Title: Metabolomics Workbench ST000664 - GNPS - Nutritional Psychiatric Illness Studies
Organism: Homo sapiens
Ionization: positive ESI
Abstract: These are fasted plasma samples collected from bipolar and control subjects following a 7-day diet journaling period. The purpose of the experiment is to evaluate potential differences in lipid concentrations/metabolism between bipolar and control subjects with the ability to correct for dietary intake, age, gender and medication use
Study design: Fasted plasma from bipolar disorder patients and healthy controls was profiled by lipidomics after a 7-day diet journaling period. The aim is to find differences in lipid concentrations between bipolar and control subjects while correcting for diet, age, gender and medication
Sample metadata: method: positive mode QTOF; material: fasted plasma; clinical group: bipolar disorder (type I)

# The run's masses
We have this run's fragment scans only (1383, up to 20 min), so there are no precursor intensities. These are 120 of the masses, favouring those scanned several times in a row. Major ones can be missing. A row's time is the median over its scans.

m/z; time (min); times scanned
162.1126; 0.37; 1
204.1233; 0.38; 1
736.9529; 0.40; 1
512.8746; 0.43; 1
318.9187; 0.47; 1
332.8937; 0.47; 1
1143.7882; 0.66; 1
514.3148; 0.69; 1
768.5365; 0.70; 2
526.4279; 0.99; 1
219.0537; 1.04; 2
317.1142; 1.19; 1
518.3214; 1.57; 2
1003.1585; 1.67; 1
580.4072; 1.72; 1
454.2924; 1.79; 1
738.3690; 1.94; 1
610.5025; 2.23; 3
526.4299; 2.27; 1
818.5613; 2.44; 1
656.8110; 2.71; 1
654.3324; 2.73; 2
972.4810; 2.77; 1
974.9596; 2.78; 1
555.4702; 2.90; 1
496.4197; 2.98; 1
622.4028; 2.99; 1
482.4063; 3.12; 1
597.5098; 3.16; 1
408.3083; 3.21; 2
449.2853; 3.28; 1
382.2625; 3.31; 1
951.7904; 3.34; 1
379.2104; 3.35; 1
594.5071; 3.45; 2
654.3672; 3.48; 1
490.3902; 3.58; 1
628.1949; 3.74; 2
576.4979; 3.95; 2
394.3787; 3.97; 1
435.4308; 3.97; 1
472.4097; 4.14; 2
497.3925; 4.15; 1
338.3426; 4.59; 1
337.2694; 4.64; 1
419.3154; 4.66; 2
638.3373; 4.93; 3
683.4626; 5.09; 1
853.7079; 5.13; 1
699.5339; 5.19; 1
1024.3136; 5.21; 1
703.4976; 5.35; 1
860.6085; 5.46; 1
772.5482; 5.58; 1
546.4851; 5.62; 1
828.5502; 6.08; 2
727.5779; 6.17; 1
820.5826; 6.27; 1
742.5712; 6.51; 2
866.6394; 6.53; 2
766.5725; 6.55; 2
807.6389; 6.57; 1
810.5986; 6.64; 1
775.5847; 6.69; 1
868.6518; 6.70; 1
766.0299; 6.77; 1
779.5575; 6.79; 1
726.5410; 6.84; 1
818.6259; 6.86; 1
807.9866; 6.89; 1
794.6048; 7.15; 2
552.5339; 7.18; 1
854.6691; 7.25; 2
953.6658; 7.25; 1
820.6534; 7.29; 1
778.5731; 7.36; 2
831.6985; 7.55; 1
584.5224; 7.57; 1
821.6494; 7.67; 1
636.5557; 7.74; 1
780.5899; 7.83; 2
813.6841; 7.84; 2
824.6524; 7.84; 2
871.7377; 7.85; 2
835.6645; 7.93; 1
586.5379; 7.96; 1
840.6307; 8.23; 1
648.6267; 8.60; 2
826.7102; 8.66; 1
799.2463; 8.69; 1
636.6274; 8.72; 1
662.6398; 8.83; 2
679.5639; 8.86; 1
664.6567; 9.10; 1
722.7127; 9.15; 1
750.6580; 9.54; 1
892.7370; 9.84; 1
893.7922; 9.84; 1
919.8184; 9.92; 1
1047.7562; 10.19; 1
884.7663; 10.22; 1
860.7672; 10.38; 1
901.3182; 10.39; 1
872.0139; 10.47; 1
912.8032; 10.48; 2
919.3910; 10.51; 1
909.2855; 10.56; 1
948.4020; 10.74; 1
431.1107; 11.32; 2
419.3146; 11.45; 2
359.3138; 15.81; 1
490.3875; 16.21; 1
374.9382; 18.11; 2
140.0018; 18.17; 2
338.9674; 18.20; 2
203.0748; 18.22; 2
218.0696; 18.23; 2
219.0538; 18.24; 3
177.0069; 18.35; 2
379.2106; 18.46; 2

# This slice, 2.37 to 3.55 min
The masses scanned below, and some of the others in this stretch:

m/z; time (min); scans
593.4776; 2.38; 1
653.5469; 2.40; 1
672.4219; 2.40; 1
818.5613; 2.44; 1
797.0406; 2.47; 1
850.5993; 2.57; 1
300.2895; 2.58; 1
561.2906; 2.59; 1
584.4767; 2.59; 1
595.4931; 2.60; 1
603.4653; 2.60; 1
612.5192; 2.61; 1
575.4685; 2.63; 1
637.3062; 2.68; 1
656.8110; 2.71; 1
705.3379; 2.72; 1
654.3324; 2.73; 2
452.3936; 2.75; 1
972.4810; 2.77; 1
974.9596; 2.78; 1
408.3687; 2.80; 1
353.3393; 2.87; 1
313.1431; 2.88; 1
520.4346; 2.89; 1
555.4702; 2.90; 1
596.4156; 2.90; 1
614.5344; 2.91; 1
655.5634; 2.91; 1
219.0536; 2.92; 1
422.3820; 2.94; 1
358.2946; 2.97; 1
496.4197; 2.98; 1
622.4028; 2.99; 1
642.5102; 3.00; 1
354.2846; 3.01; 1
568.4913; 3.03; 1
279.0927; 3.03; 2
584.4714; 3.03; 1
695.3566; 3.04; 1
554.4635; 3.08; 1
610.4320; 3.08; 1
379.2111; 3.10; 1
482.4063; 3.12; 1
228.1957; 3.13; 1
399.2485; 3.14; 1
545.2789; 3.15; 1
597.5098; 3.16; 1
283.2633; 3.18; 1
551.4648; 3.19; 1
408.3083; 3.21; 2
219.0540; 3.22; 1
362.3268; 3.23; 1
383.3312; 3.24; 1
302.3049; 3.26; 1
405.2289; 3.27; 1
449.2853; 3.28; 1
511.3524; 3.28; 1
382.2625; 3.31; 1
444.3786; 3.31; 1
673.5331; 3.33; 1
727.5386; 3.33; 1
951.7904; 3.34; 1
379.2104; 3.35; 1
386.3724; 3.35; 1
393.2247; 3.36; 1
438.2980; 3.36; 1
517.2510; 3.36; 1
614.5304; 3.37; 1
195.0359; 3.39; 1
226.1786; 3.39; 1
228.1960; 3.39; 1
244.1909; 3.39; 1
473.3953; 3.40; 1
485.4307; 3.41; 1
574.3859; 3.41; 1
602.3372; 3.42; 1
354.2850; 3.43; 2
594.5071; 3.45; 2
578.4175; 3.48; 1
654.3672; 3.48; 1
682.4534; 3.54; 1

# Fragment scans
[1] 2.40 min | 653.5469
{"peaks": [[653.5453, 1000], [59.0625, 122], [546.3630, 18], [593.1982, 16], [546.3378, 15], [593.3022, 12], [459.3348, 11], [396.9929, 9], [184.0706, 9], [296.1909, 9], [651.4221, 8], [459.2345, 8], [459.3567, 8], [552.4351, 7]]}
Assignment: Composition C38H73N2O6+; not identified further. Another ion of the same compound would help confirm this.

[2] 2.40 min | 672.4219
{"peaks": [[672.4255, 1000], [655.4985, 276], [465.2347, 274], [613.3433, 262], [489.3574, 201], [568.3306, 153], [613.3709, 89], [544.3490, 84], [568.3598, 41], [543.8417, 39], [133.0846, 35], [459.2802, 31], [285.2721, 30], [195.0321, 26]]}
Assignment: Tentative composition C33H64NNaO9P+. (p = 0.61).
Assigned peaks: m/z 613.3433 C30H55NaO9P+ (loss of C3H9N); m/z 672.4255 precursor

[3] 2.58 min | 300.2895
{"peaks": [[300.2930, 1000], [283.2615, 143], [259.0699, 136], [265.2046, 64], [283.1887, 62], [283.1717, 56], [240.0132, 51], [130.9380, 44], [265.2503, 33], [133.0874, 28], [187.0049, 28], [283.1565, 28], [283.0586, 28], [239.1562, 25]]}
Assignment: No confident match or formula.

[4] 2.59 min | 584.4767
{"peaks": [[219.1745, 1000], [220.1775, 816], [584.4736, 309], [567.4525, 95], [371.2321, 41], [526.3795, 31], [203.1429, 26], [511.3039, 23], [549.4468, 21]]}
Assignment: Formula candidates: C36H62N3O3+ 0.32.

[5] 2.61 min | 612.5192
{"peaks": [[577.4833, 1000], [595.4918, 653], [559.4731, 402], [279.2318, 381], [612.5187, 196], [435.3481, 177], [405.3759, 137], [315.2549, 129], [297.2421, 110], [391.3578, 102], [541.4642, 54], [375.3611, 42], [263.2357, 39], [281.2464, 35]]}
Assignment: Ion C36H70NO6+, likely [M+NH4]+ of C36H66O6; structure open. (p = 0.86).
Assigned peaks: m/z 279.2318 C18H31O2+; m/z 297.2421 C18H33O3+; m/z 315.2549 C18H35O4+; m/z 375.3611 C26H47O+; m/z 391.3578 C26H47O2+; m/z 541.4642 C36H61O3+; m/z 559.4731 C36H63O4+ (loss of 2 H2O + NH3); m/z 577.4833 C36H65O5+ (loss of H2O + NH3); m/z 595.4918 C36H67O6+ (loss of NH3); m/z 612.5187 precursor

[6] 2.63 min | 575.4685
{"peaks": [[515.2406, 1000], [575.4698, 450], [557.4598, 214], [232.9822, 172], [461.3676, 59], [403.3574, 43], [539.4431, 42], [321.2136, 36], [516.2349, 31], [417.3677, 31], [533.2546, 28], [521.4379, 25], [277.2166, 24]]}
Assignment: Tentative composition C36H63O5+. A better scan would help confirm this. Much of the strong signal is not assigned to this ion.

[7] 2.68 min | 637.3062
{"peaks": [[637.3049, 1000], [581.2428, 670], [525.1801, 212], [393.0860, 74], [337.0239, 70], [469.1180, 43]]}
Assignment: Tentative composition C33H51O8P2+. Another ion of the same compound would help confirm this. (p = 0.68).
Assigned peaks: m/z 393.0860 C15H23O8P2+; m/z 469.1180 C21H27O8P2+ (loss of C12H24); m/z 525.1801 C25H35O8P2+ (loss of C8H16); m/z 581.2428 C29H43O8P2+ (loss of C4H8); m/z 637.3049 precursor

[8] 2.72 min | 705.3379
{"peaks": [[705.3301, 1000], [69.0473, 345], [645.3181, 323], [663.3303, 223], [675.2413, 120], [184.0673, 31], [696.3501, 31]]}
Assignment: Neutral losses: C2H2O to 663.3303, C2H4O2 to 645.3181.

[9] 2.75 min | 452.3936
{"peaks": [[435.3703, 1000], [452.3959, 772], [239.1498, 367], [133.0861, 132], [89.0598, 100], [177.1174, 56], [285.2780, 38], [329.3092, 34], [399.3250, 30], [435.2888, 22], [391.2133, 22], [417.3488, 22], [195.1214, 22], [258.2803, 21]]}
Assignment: [M+NH4]+ of C24H50O6; a weak lead is CCCCCCCCCCCCCCOCCOCCOCCOCCOCCO or something close to it. (p = 0.63). Likely class: Organooxygen compounds.
Assigned peaks: m/z 239.1498 C10H23O6+; m/z 435.3703 C24H51O6+ (loss of NH3); m/z 452.3959 precursor

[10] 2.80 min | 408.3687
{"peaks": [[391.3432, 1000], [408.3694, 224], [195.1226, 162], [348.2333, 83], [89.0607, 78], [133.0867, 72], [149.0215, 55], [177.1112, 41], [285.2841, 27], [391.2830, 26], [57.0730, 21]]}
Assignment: [M+NH4]+ of C22H46O5; a weak lead is 2-[2-[2-(2-tetradecoxyethoxy)ethoxy]ethoxy]ethanol, CCCCCCCCCCCCCCOCCOCCOCCOCCO or something close to it. (p = 0.59). Likely class: Organooxygen compounds.
Assigned peaks: m/z 195.1226 C8H19O5+; m/z 391.3432 C22H47O5+ (loss of NH3); m/z 408.3694 precursor

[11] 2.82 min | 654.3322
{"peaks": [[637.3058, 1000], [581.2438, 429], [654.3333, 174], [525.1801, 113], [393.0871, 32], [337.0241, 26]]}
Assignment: [M+NH4]+ of C33H50O8P2; best candidate, uncertain: CC(C)(C)c1ccc(OP2(=O)OCC3(CO2)COP(=O)(Oc2ccc(C(C)(C)C)cc2C(C)(C)C)OC3)c(C(C)(C)C)c1. (p = 0.63).
Assigned peaks: m/z 525.1801 C25H35O8P2+ (loss of C8H19N); m/z 581.2438 C29H43O8P2+ (loss of C4H11N); m/z 637.3058 C33H51O8P2+ (loss of NH3); m/z 654.3333 precursor
Ranked candidates for C33H50O8P2 [M+NH4]+: CC(C)(C)c1ccc(OP2(=O)OCC3(CO2)COP(=O)(Oc2ccc(C(C)(C)C)cc2C(C)(C)C)OC3)c(C(C)(C)C)c1, p=0.63; other, p=0.37

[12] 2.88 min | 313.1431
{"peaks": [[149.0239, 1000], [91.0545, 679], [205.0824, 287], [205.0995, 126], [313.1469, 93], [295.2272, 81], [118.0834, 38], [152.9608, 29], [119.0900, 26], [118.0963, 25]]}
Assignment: Likely Benzyl butyl phthalate, CCCCOC(=O)c1ccccc1C(=O)OCc1ccccc1 or a close isomer (C19H20O4, [M+H]+). (p = 0.75). Likely class: Benzene and substituted derivatives. A better scan would help confirm this.
Assigned peaks: m/z 91.0545 C7H7+; m/z 149.0239 C8H5O3+ (loss of C11H16O); m/z 313.1469 precursor

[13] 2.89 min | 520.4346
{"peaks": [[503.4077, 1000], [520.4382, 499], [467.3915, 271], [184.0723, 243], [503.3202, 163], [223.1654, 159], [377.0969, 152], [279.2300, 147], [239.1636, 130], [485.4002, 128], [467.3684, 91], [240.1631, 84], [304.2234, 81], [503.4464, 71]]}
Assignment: Neutral losses: NH3 to 503.4077, H2O + NH3 to 485.4002. Formula candidates: C32H58NO4+ 0.90. The first would be C32H54O4 as [M+NH4]+. Under C32H58NO4+: assigned product ions: 503.4077 C32H55O4+, 485.4002 C32H53O3+, 467.3915 C32H51O2+, 279.2300 C18H31O2+, 239.1636 C14H23O3+.

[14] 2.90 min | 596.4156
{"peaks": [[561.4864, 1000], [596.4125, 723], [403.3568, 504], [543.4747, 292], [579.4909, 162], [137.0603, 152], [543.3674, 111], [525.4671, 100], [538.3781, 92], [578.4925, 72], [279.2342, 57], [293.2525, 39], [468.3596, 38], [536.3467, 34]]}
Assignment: Tentative composition C33H58NO8+.

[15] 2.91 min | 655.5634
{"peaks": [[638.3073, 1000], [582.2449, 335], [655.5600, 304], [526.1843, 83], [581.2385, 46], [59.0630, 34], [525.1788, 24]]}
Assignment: Tentative composition C38H75N2O6+. Another ion of the same compound would help confirm this. Much of the strong signal is not assigned to this ion.

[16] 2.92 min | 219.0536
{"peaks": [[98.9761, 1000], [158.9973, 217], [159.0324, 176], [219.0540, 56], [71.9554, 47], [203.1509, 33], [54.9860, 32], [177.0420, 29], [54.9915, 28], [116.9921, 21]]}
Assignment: Likely metal adduct ion. (p = 0.60)

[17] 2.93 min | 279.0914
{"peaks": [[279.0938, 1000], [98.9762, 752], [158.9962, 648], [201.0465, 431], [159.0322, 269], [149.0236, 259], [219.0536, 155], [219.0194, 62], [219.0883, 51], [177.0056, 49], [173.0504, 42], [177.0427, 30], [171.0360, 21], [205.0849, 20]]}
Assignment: Likely metal adduct ion. (p = 0.56)

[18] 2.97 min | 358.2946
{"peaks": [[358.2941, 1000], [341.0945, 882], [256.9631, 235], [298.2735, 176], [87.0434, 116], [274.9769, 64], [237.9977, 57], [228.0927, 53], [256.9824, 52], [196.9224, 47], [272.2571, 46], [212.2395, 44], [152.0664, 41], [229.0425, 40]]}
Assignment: Composition C20H40NO4+; not identified further. A better scan would help confirm this.

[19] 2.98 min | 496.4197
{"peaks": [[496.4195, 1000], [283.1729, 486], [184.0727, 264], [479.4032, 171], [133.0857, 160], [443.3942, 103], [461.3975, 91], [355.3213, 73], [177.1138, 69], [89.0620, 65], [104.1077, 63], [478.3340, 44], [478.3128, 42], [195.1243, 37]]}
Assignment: Low-mass fragments fit 104.1077 C5H14NO+.

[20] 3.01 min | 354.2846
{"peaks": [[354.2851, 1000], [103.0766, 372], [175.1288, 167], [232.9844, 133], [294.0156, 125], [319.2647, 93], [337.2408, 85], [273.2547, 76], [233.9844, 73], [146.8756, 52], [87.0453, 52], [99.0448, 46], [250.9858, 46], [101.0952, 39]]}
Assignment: Tentative composition C17H40NO6+. A better scan would help confirm this.

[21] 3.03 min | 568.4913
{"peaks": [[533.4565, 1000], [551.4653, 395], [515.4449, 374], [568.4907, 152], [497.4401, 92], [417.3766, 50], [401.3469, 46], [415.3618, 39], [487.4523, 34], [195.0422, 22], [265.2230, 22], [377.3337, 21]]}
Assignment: Tentative composition C34H66NO5+. (p = 0.58).
Assigned peaks: m/z 515.4449 C34H59O3+ (loss of 2 H2O + NH3); m/z 533.4565 C34H61O4+ (loss of H2O + NH3); m/z 551.4653 C34H63O5+ (loss of NH3); m/z 568.4907 precursor

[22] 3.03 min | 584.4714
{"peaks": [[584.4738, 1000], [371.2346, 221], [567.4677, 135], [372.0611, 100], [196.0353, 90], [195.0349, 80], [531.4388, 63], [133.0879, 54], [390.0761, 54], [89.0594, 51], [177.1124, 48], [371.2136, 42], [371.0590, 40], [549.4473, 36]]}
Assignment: Tentative composition C30H66NO9+. A better scan would help confirm this.

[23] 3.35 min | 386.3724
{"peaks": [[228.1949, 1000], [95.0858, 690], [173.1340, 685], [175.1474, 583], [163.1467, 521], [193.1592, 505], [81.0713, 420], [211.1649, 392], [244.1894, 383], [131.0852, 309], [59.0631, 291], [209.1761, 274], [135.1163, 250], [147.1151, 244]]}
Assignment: Low-mass fragments fit 135.1163 C10H15+, 131.0852 C10H11+, 95.0858 C7H11+.

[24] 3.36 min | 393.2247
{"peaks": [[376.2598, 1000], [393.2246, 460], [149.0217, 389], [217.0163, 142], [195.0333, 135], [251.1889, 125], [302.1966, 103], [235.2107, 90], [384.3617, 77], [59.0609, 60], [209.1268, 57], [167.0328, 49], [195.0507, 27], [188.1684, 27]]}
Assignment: Tentative composition C22H33O6+. A better scan would help confirm this. Much of the strong signal is not assigned to this ion.

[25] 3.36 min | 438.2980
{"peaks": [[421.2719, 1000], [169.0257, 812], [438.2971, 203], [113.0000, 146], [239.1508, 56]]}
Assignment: Neutral losses: NH3 to 421.2719. Formula candidates: C21H45NO6P+ 0.67; C26H41NNaO3+ 0.15. Under C21H45NO6P+: assigned ions: 421.2719 C21H42O6P+, 169.0257 C4H10O5P+, 113.0000 CH6O4P+.

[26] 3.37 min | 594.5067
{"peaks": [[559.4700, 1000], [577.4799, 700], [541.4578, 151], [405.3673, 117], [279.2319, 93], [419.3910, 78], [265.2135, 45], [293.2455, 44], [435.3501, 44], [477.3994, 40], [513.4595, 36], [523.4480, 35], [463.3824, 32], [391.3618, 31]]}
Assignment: Ion C36H68NO5+, likely [M+NH4]+ of C36H64O5; structure open. (p = 0.86).
Assigned peaks: m/z 279.2319 C18H31O2+; m/z 293.2455 C19H33O2+; m/z 419.3910 C28H51O2+ (loss of C8H17NO3); m/z 541.4578 C36H61O3+ (loss of 2 H2O + NH3); m/z 559.4700 C36H63O4+ (loss of H2O + NH3); m/z 577.4799 C36H65O5+ (loss of NH3)

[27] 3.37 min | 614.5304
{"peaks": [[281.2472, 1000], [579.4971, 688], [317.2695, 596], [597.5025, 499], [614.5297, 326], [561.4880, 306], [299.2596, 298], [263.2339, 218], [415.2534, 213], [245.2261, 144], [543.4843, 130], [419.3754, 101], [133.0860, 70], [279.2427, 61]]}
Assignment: Ion C36H72NO6+, likely [M+NH4]+ of C36H68O6; structure open. (p = 0.88).
Assigned peaks: m/z 245.2261 C18H29+; m/z 281.2472 C18H33O2+; m/z 299.2596 C18H35O3+; m/z 317.2695 C18H37O4+; m/z 419.3754 C24H51O5+ (loss of C12H21NO); m/z 561.4880 C36H65O4+ (loss of 2 H2O + NH3); m/z 579.4971 C36H67O5+ (loss of H2O + NH3); m/z 614.5297 precursor

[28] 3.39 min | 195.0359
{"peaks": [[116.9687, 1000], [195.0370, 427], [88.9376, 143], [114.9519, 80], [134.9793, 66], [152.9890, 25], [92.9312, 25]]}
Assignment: Likely inorganic or metal-containing ion. (p = 0.80)

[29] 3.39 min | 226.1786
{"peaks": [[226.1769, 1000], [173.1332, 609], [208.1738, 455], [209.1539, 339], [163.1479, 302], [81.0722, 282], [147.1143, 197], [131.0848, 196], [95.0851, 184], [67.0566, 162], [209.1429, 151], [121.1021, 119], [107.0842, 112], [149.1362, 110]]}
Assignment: Low-mass fragments fit 163.1479 C12H19+, 95.0851 C7H11+.

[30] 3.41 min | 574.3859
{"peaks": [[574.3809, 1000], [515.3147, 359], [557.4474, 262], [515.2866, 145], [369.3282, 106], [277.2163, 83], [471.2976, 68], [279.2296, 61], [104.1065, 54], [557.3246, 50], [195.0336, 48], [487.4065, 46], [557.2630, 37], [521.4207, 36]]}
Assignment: Tentative composition C28H58NNaO7P+. A better scan would help confirm this.

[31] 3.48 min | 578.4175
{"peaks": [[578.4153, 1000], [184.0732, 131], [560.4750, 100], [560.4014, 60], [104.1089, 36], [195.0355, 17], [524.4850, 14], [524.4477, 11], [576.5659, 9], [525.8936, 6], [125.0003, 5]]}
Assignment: Tentative composition C30H61NO7P+. A better scan would help confirm this.

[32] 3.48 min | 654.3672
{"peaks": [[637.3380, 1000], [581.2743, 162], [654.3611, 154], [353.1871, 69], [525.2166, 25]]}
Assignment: Formula candidates: C28H57NNaO14+ 0.18.

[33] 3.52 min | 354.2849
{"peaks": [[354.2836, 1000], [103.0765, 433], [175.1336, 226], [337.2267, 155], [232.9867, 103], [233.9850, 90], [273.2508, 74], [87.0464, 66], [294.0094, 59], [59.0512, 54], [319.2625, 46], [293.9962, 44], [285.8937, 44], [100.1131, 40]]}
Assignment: Tentative composition C17H40NO6+. A better scan would help confirm this.

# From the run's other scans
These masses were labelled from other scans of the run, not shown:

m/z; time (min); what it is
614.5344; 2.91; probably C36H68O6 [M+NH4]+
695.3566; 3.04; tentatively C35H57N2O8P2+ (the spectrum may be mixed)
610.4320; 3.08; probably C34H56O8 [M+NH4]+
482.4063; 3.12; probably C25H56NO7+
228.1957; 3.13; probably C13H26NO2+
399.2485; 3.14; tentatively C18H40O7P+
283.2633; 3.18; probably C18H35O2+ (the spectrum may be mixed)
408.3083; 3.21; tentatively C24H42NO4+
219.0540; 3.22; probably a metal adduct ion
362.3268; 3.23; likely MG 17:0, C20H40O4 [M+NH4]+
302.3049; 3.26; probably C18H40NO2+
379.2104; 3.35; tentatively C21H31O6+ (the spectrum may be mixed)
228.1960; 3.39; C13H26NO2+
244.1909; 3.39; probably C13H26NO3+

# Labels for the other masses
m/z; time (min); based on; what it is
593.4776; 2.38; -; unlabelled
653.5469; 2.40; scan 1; probably C38H73N2O6+
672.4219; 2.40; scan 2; tentatively C33H64NNaO9P+
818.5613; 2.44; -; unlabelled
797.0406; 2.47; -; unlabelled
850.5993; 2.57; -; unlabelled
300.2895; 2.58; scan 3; unlabelled
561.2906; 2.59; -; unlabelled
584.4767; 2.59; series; probably an ethoxylated polymer, in a series with steps of C2H4O
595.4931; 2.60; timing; probably [M+H]+ of the molecule that gives 612.5192 (C36H66O6)
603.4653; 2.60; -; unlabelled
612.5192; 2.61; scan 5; probably C36H66O6 [M+NH4]+
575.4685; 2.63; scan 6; tentatively C36H63O5+ (the spectrum may be mixed)
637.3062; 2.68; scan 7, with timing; probably [M+H]+ of the molecule that gives 654.3324 (C33H50O8P2), usually a lab contaminant
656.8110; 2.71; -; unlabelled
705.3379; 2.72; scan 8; unlabelled
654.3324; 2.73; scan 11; tentatively CC(C)(C)c1ccc(OP2(=O)OCC3(CO2)COP(=O)(Oc2ccc(C(C)(C)C)cc2C(C)(C)C)OC3)c(C(C)(C)C)c1, C33H50O8P2 [M+NH4]+, usually a lab contaminant
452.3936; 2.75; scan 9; tentatively CCCCCCCCCCCCCCOCCOCCOCCOCCOCCO or an isomer, C24H50O6 [M+NH4]+, usually a lab contaminant
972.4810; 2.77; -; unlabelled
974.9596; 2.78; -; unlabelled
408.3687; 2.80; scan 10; tentatively 2-[2-[2-(2-tetradecoxyethoxy)ethoxy]ethoxy]ethanol or an isomer, C22H46O5 [M+NH4]+, usually a lab contaminant
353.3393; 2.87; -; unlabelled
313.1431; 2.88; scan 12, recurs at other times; likely Benzyl butyl phthalate or an isomer, C19H20O4 [M+H]+, usually a lab contaminant (perhaps background, or a peak's tail)
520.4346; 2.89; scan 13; unlabelled
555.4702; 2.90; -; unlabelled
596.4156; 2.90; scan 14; tentatively C33H58NO8+
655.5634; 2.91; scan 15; tentatively C38H75N2O6+ (the spectrum may be mixed)
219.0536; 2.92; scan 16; probably a metal adduct ion
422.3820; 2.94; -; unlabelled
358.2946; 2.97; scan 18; probably C20H40NO4+
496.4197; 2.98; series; probably an ethoxylated polymer, in a series with steps of C2H4O
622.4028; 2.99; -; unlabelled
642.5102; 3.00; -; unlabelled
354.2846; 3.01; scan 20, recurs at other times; tentatively C17H40NO6+ (perhaps background, or a peak's tail)
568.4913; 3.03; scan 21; tentatively C34H66NO5+
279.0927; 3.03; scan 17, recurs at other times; probably a metal adduct ion (perhaps background, or a peak's tail)
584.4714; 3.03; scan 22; tentatively C30H66NO9+
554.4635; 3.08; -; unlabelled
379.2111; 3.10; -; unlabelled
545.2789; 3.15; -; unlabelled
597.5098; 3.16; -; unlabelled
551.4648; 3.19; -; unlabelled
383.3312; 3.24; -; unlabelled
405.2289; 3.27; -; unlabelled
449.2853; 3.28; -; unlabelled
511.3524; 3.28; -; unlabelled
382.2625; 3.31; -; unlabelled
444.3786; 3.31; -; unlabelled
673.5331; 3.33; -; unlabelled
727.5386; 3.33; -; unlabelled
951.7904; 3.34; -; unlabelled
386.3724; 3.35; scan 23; unlabelled
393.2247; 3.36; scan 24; tentatively C22H33O6+ (the spectrum may be mixed)
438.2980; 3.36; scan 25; unlabelled
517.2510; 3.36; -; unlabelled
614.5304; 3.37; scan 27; probably C36H68O6 [M+NH4]+
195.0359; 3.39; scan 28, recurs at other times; probably an inorganic or metal-containing ion (perhaps background, or a peak's tail)
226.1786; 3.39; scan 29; unlabelled
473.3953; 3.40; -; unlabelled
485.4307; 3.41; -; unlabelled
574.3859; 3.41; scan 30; tentatively C28H58NNaO7P+
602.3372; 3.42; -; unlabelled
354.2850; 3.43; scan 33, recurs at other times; tentatively C17H40NO6+ (perhaps background, or a peak's tail)
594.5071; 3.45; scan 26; probably C36H64O5 [M+NH4]+
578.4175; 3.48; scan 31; tentatively C30H61NO7P+
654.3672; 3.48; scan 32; unlabelled
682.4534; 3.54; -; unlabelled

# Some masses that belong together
- At 2.61 min, 2 masses probably come from one molecule, C36H66O6: 612.5192 [M+NH4]+ and 595.4931 [M+H]+.
- At 2.73 min, 2 masses probably come from one molecule, tentatively CC(C)(C)c1ccc(OP2(=O)OCC3(CO2)COP(=O)(Oc2ccc(C(C)(C)C)cc2C(C)(C)C)OC3)c(C(C)(C)C)c1 (C33H50O8P2), usually a lab contaminant: 654.3324 [M+NH4]+ and 637.3062 [M+H]+.